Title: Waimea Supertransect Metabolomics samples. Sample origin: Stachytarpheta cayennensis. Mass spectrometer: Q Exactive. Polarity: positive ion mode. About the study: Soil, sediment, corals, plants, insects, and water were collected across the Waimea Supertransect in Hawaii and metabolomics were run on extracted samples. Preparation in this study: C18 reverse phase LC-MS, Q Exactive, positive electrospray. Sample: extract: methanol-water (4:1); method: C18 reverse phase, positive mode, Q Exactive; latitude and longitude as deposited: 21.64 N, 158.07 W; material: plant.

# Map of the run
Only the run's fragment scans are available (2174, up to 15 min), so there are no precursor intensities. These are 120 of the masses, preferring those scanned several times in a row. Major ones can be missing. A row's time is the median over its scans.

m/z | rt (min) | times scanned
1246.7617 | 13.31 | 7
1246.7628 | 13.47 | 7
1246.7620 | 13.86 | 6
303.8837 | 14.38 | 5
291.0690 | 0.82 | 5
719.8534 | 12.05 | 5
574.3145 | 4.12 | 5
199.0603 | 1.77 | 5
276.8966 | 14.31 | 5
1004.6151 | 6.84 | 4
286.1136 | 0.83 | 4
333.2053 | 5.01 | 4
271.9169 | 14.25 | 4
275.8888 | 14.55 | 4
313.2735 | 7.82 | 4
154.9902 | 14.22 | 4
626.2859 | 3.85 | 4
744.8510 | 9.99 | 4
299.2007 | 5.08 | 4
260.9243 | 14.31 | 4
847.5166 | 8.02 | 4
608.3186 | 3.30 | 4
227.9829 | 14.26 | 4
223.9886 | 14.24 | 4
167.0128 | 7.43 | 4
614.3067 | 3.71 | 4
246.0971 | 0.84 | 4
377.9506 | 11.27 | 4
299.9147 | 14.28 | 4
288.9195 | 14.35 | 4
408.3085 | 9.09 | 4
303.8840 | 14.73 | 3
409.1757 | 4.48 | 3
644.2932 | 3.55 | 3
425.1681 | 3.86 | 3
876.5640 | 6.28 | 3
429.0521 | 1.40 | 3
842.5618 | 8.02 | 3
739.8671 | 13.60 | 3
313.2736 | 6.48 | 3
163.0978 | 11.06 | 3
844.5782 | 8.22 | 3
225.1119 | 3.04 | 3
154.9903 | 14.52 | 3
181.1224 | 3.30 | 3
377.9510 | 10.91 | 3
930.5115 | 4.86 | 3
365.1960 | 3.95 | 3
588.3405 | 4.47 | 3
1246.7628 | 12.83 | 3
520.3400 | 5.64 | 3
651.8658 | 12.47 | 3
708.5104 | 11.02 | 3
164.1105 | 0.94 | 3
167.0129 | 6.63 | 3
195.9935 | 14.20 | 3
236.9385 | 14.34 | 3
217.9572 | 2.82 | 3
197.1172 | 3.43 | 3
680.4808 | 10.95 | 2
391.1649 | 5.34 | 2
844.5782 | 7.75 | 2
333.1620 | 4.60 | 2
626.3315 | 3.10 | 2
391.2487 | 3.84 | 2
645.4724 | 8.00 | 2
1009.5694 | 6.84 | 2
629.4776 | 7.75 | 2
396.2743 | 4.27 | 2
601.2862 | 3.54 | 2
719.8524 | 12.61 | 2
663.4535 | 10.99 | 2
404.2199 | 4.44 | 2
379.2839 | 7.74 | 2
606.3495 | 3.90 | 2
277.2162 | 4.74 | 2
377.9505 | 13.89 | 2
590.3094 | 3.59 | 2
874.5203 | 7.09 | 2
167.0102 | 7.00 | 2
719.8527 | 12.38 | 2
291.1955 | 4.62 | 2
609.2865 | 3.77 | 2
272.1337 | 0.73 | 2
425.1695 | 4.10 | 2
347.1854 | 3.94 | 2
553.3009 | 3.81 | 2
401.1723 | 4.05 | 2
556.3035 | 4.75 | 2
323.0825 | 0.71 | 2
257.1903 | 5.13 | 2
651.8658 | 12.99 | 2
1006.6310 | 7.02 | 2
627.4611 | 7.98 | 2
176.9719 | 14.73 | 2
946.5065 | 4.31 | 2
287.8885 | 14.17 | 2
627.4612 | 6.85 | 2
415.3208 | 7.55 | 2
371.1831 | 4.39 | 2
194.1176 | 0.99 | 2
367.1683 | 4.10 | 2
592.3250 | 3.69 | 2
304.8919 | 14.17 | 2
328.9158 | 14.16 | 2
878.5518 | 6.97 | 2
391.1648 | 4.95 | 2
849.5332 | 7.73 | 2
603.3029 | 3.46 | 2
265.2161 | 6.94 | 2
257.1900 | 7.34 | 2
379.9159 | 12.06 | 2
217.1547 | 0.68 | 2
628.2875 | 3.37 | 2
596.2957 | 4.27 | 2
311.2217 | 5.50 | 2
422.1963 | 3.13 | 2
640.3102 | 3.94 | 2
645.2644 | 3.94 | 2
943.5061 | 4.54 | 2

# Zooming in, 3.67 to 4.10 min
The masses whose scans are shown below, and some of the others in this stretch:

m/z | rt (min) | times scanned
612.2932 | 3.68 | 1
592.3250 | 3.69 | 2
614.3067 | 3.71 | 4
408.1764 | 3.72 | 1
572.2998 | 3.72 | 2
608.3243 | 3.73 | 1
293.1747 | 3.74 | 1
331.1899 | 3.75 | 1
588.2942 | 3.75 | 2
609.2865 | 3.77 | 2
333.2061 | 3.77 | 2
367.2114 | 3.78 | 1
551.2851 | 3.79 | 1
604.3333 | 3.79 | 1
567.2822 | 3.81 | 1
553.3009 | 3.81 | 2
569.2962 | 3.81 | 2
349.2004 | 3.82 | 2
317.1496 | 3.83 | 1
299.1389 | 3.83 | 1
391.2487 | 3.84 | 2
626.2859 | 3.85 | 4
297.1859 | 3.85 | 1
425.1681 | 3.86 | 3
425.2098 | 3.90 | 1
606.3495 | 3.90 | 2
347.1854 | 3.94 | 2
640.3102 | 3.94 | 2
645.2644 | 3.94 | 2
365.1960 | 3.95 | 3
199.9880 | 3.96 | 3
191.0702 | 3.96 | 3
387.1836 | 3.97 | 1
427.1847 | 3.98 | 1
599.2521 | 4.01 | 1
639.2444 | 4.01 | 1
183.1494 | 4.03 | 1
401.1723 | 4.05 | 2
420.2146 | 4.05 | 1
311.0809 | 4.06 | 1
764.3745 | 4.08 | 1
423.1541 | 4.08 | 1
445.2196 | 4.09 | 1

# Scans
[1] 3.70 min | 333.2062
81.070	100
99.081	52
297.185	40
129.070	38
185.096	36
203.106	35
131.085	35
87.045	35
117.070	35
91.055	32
Ion formula C20H29O4+; adduct and structure open. Confidence 1.00.
Peak assignments: 81.070 C6H9+; 87.045 C4H7O2+; 91.055 C7H7+; 99.081 C6H11O+; 117.070 C9H9+; 129.070 C10H9+; 131.085 C10H11+; 185.096 C13H13O+; 297.185 C20H25O2+ (loss of 2 H2O)

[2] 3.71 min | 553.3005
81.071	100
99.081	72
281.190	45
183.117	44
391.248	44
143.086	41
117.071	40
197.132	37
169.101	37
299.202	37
Neutral losses: C6H10O5 to 391.248. Low-mass fragments fit 143.086 C11H11+, 117.071 C9H9+, 99.081 C6H11O+, 81.071 C6H9+. No confident formula. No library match. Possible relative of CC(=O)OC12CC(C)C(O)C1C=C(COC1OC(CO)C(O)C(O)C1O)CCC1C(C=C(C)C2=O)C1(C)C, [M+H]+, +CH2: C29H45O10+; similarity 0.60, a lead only.

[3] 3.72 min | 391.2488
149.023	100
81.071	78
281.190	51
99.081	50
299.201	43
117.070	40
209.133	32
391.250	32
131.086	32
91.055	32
Best ion formula, uncertain: C23H35O5+. Confidence 0.70.
Peak assignments: 81.071 C6H9+; 91.055 C7H7+; 99.081 C6H11O+; 117.070 C9H9+; 131.086 C10H11+; 149.023 C8H5O3+; 209.133 C16H17+; 281.190 C20H25O+; 299.201 C20H27O2+ (loss of C3H8O3); 391.250 precursor

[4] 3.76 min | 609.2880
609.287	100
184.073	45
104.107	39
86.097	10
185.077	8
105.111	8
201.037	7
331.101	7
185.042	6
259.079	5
Low-mass fragments fit 104.107 C5H14NO+, 86.097 C5H12N+. No confident formula. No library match.

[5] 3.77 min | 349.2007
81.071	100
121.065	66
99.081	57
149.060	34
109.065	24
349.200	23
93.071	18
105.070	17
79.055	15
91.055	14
Ion formula C20H29O5+; adduct and structure open. Confidence 1.00.
Peak assignments: 79.055 C6H7+; 81.071 C6H9+; 91.055 C7H7+; 93.071 C7H9+; 99.081 C6H11O+; 105.070 C8H9+; 109.065 C7H9O+; 121.065 C8H9O+; 149.060 C9H9O2+; 349.200 precursor

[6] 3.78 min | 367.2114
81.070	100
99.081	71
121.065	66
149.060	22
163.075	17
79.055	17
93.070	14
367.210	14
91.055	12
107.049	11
Ion formula C20H31O6+; adduct and structure open. Confidence 1.00.
Peak assignments: 79.055 C6H7+; 81.070 C6H9+; 91.055 C7H7+; 93.070 C7H9+; 99.081 C6H11O+; 107.049 C7H7O+; 121.065 C8H9O+; 149.060 C9H9O2+; 163.075 C10H11O2+; 367.210 precursor

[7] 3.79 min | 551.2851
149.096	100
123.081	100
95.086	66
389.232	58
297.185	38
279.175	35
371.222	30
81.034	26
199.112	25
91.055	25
Best ion formula, uncertain: C29H43O10+. Confidence 0.86.
Peak assignments: 81.034 C5H5O+; 91.055 C7H7+; 95.086 C7H11+; 123.081 C8H11O+; 149.096 C10H13O+; 199.112 C14H15O+; 279.175 C20H23O+; 371.222 C23H31O4+; 389.232 C23H33O5+

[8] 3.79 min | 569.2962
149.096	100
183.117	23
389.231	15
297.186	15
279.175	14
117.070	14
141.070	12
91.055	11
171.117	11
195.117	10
Ion formula C29H45O11+; adduct and structure open. Confidence 0.94.
Peak assignments: 91.055 C7H7+; 117.070 C9H9+; 141.070 C11H9+; 149.096 C10H13O+; 171.117 C13H15+; 183.117 C14H15+; 195.117 C15H15+; 279.175 C20H23O+; 297.186 C20H25O2+

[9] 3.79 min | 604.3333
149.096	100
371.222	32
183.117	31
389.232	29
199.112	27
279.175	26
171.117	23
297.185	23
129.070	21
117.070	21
Low-mass fragments fit 129.070 C10H9+, 117.070 C9H9+. No confident formula. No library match.

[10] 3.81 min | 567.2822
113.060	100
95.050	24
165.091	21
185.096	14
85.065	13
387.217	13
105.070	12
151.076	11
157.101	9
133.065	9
Low-mass fragments fit 157.101 C12H13+, 113.060 C6H9O2+, 105.070 C8H9+, 95.050 C6H7O+, 85.065 C5H9O+. No confident formula. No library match.

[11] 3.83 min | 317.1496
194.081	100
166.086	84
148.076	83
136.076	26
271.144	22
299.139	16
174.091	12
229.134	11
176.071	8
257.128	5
Ion C17H21N2O4+, likely [M+H]+ of C17H20N2O4; structure open. Confidence 0.85.
Peak assignments: 136.076 C8H10NO+; 148.076 C9H10NO+; 166.086 C9H12NO2+; 174.091 C11H12NO+; 176.071 C10H10NO2+; 194.081 C10H12NO3+; 229.134 C14H17N2O+ (loss of C3H4O3); 271.144 C16H19N2O2+ (loss of CH2O2); 299.139 C17H19N2O3+ (loss of H2O)
Ranked candidates for C17H20N2O4 [M+H]+: Cc1c(C=O)[nH]c(Cc2[nH]c(C=O)c(C)c2CCC(=O)O)c1C (in silico): 0.13; Cc1c(C=O)[nH]c(Cc2[nH]c(C=O)c(CCC(=O)O)c2C)c1C (in silico): 0.03; not listed: 0.84

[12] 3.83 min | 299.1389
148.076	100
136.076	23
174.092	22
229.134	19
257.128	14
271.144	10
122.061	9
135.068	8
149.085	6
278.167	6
Elutes with scan 11, and the two masses fit one molecule, C17H20N2O4, as [M+H]+ there and [M+H-H2O]+ here. That would make the ion C17H19N2O3+.
Peak assignments: 122.061 C7H8NO+; 136.076 C8H10NO+; 148.076 C9H10NO+; 174.092 C11H12NO+; 229.134 C14H17N2O+ (loss of C3H2O2); 257.128 C15H17N2O2+ (loss of C2H2O)

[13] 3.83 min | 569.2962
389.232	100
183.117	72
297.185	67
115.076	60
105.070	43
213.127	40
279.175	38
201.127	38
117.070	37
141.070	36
Ion formula C29H45O11+; adduct and structure open. Confidence 0.94.
Peak assignments: 105.070 C8H9+; 115.076 C6H11O2+; 117.070 C9H9+; 141.070 C11H9+; 183.117 C14H15+; 201.127 C14H17O+; 213.127 C15H17O+; 279.175 C20H23O+; 297.185 C20H25O2+; 389.232 C23H33O5+

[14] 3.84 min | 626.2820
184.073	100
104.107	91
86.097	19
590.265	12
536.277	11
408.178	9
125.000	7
Low-mass fragments fit 104.107 C5H14NO+, 86.097 C5H12N+. No confident formula. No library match.

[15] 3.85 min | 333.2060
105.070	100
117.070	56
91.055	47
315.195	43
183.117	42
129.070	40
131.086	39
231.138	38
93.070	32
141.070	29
Ion formula C20H29O4+; adduct and structure open. Confidence 1.00.
Peak assignments: 91.055 C7H7+; 93.070 C7H9+; 105.070 C8H9+; 117.070 C9H9+; 129.070 C10H9+; 131.086 C10H11+; 141.070 C11H9+; 183.117 C14H15+; 231.138 C15H19O2+; 315.195 C20H27O3+ (loss of H2O)

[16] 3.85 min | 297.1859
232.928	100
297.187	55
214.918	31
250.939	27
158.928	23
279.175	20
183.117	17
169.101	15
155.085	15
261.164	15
Best ion formula, uncertain: C20H25O2+. Some main peaks are unassigned, so the spectrum may be mixed.

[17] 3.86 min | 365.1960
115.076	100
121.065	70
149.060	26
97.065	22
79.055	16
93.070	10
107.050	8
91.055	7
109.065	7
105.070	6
Ion formula C20H29O6+; adduct and structure open. Confidence 0.99.
Peak assignments: 79.055 C6H7+; 91.055 C7H7+; 93.070 C7H9+; 97.065 C6H9O+; 105.070 C8H9+; 107.050 C7H7O+; 109.065 C7H9O+; 115.076 C6H11O2+; 121.065 C8H9O+; 149.060 C9H9O2+

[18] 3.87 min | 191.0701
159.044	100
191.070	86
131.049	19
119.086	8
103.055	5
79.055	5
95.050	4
Ion formula C11H11O3+; adduct and structure open. Confidence 1.00.
Peak assignments: 79.055 C6H7+; 95.050 C6H7O+ (loss of C5H4O2); 103.055 C8H7+ (loss of C3H4O3); 119.086 C9H11+ (loss of C2O3); 131.049 C9H7O+ (loss of C2H4O2); 159.044 C10H7O2+ (loss of CH4O); 191.070 precursor

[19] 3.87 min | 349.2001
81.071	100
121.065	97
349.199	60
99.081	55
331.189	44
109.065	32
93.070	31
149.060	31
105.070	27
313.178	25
Ranked ion formulas (unconfirmed): C20H29O5+, score 0.90. If C20H29O5+: assigned ions: 149.060 C9H9O2+, 121.065 C8H9O+, 109.065 C7H9O+, 105.070 C8H9+, 99.081 C6H11O+, 93.070 C7H9+, 81.071 C6H9+. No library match. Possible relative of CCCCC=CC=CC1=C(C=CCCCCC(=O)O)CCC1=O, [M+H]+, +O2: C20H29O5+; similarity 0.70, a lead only.

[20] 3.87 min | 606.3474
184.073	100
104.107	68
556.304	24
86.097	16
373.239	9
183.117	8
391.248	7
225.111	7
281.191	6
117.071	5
Low-mass fragments fit 117.071 C9H9+, 104.107 C5H14NO+, 86.097 C5H12N+. No confident formula. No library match.

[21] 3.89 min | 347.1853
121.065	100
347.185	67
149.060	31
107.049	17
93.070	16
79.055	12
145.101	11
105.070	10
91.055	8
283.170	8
Ion formula C20H27O5+; adduct and structure open. Confidence 1.00.
Peak assignments: 79.055 C6H7+; 91.055 C7H7+; 93.070 C7H9+; 105.070 C8H9+; 107.049 C7H7O+; 121.065 C8H9O+; 145.101 C11H13+; 149.060 C9H9O2+; 283.170 C19H23O2+ (loss of CH2O2 + H2O); 347.185 precursor

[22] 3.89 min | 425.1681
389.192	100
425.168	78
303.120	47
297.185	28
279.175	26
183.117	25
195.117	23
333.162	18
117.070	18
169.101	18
Neutral losses: HCl to 389.192. Low-mass fragments fit 169.101 C13H13+, 117.070 C9H9+. No confident formula. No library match.

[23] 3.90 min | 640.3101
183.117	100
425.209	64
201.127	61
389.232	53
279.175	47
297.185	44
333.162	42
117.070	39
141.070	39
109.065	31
Low-mass fragments fit 141.070 C11H9+, 117.070 C9H9+, 109.065 C7H9O+. No confident formula. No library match.

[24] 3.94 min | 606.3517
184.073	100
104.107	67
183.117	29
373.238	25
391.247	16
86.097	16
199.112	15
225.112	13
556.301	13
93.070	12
Low-mass fragments fit 104.107 C5H14NO+, 93.070 C7H9+, 86.097 C5H12N+. Ranked ion formulas (unconfirmed): C28H53N3O9P+, score 0.11. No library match.

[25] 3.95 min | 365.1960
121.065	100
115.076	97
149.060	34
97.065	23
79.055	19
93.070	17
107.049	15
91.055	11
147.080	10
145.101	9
Ion formula C20H29O6+; adduct and structure open. Confidence 0.99.
Peak assignments: 79.055 C6H7+; 91.055 C7H7+; 93.070 C7H9+; 97.065 C6H9O+; 107.049 C7H7O+; 115.076 C6H11O2+; 121.065 C8H9O+; 145.101 C11H13+; 147.080 C10H11O+; 149.060 C9H9O2+

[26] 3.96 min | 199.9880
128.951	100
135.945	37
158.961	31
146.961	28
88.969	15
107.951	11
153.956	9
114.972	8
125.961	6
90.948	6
Reads as inorganic or metal-containing ion. Confidence 0.80.

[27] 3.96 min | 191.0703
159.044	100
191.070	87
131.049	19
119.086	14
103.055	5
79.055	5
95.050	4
Ion formula C11H11O3+; adduct and structure open. Confidence 1.00.
Peak assignments: 79.055 C6H7+; 95.050 C6H7O+ (loss of C5H4O2); 103.055 C8H7+ (loss of C3H4O3); 119.086 C9H11+ (loss of C2O3); 131.049 C9H7O+ (loss of C2H4O2); 159.044 C10H7O2+ (loss of CH4O); 191.070 precursor

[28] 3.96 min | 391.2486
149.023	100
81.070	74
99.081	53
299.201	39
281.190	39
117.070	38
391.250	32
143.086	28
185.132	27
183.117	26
Best ion formula, uncertain: C23H35O5+. Confidence 0.70.
Peak assignments: 81.070 C6H9+; 99.081 C6H11O+; 117.070 C9H9+; 143.086 C11H11+; 149.023 C8H5O3+; 183.117 C14H15+; 185.132 C14H17+; 299.201 C20H27O2+ (loss of C3H8O3); 391.250 precursor

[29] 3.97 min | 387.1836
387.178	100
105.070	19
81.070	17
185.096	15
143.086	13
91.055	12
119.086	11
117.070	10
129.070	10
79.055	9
Low-mass fragments fit 143.086 C11H11+, 129.070 C10H9+, 119.086 C9H11+, 117.070 C9H9+, 105.070 C8H9+, 91.055 C7H7+, 81.070 C6H9+, 79.055 C6H7+. Ranked ion formulas (unconfirmed): C19H31O6S+, score 0.27. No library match.

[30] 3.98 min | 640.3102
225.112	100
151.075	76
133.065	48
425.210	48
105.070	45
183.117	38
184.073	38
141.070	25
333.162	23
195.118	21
Low-mass fragments fit 141.070 C11H9+, 105.070 C8H9+. No confident formula. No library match.

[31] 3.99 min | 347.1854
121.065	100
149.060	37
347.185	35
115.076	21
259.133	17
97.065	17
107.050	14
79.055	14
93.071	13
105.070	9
Ion formula C20H27O5+; adduct and structure open. Confidence 1.00.
Peak assignments: 79.055 C6H7+; 93.071 C7H9+; 97.065 C6H9O+; 105.070 C8H9+; 107.050 C7H7O+; 115.076 C6H11O2+; 121.065 C8H9O+; 149.060 C9H9O2+; 259.133 C16H19O3+ (loss of C4H8O2); 347.185 precursor

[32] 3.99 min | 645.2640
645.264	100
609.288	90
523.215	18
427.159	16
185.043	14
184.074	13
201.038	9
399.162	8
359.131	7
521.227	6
Neutral losses: HCl to 609.288. No confident formula. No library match.

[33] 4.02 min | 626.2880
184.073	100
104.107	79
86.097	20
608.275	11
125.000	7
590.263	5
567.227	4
Low-mass fragments fit 104.107 C5H14NO+, 86.097 C5H12N+. Ranked ion formulas (unconfirmed): C34H42F2N3O4S+, score 0.50; C33H41FN3O8+, score 0.50. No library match.

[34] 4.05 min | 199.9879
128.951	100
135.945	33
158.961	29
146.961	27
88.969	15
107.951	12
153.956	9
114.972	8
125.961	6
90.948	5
Reads as inorganic or metal-containing ion. Confidence 0.80.

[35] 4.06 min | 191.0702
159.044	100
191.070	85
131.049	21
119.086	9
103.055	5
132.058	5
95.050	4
Ion formula C11H11O3+; adduct and structure open. Confidence 1.00.
Peak assignments: 95.050 C6H7O+ (loss of C5H4O2); 103.055 C8H7+ (loss of C3H4O3); 119.086 C9H11+ (loss of C2O3); 131.049 C9H7O+ (loss of C2H4O2); 159.044 C10H7O2+ (loss of CH4O); 191.070 precursor

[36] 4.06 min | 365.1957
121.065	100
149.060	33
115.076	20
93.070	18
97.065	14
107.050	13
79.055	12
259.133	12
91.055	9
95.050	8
Ion formula C20H29O6+; adduct and structure open. Confidence 0.99.
Peak assignments: 79.055 C6H7+; 91.055 C7H7+; 93.070 C7H9+; 95.050 C6H7O+; 97.065 C6H9O+; 107.050 C7H7O+; 115.076 C6H11O2+; 121.065 C8H9O+; 149.060 C9H9O2+; 259.133 C16H19O3+

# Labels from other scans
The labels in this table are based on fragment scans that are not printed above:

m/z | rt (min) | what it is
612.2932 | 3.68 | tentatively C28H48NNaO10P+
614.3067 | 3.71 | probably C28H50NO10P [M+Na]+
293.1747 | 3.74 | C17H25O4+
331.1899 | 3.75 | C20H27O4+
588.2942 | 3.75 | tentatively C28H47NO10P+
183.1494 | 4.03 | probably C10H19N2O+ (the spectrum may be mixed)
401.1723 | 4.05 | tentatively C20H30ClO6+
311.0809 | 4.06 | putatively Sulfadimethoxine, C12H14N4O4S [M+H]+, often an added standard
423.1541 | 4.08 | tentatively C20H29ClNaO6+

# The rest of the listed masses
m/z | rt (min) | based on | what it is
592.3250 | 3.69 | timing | probably [M+H]+ of the molecule that gives 614.3067 (C28H50NO10P)
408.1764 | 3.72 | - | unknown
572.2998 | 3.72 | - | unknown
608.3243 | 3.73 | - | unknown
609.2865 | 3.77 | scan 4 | unknown
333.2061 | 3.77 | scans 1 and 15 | C20H29O4+
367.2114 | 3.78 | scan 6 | C20H31O6+
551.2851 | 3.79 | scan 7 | tentatively C29H43O10+
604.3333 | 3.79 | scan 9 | unknown
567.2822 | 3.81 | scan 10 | unknown
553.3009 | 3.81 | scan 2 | unknown
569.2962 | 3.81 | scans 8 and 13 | C29H45O11+
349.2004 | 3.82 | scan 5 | C20H29O5+
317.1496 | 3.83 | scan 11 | probably C17H20N2O4 [M+H]+
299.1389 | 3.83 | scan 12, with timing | probably [M+H-H2O]+ of the molecule that gives 317.1496 (C17H20N2O4)
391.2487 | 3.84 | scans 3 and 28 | tentatively C23H35O5+
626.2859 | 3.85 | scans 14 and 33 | unknown
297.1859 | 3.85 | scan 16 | tentatively C20H25O2+ (the spectrum may be mixed)
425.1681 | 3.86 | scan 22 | unknown
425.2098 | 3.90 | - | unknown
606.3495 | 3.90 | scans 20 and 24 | unknown
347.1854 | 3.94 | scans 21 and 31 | C20H27O5+
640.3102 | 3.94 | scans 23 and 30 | unknown
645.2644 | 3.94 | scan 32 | unknown
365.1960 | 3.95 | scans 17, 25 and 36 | C20H29O6+
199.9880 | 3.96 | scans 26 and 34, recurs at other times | probably an inorganic or metal-containing ion (perhaps background, or a peak's tail)
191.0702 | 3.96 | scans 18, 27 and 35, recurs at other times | C11H11O3+ (perhaps background, or a peak's tail)
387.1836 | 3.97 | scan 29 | unknown
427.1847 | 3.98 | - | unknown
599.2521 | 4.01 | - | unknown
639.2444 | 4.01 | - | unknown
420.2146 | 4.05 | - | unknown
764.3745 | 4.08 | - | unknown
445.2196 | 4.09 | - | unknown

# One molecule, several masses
- At 3.71 min, 2 masses probably come from one molecule, C28H50NO10P: 614.3067 [M+Na]+ and 592.3250 [M+H]+.
- At 3.83 min, 2 masses probably come from one molecule, C17H20N2O4: 317.1496 [M+H]+ and 299.1389 [M+H-H2O]+.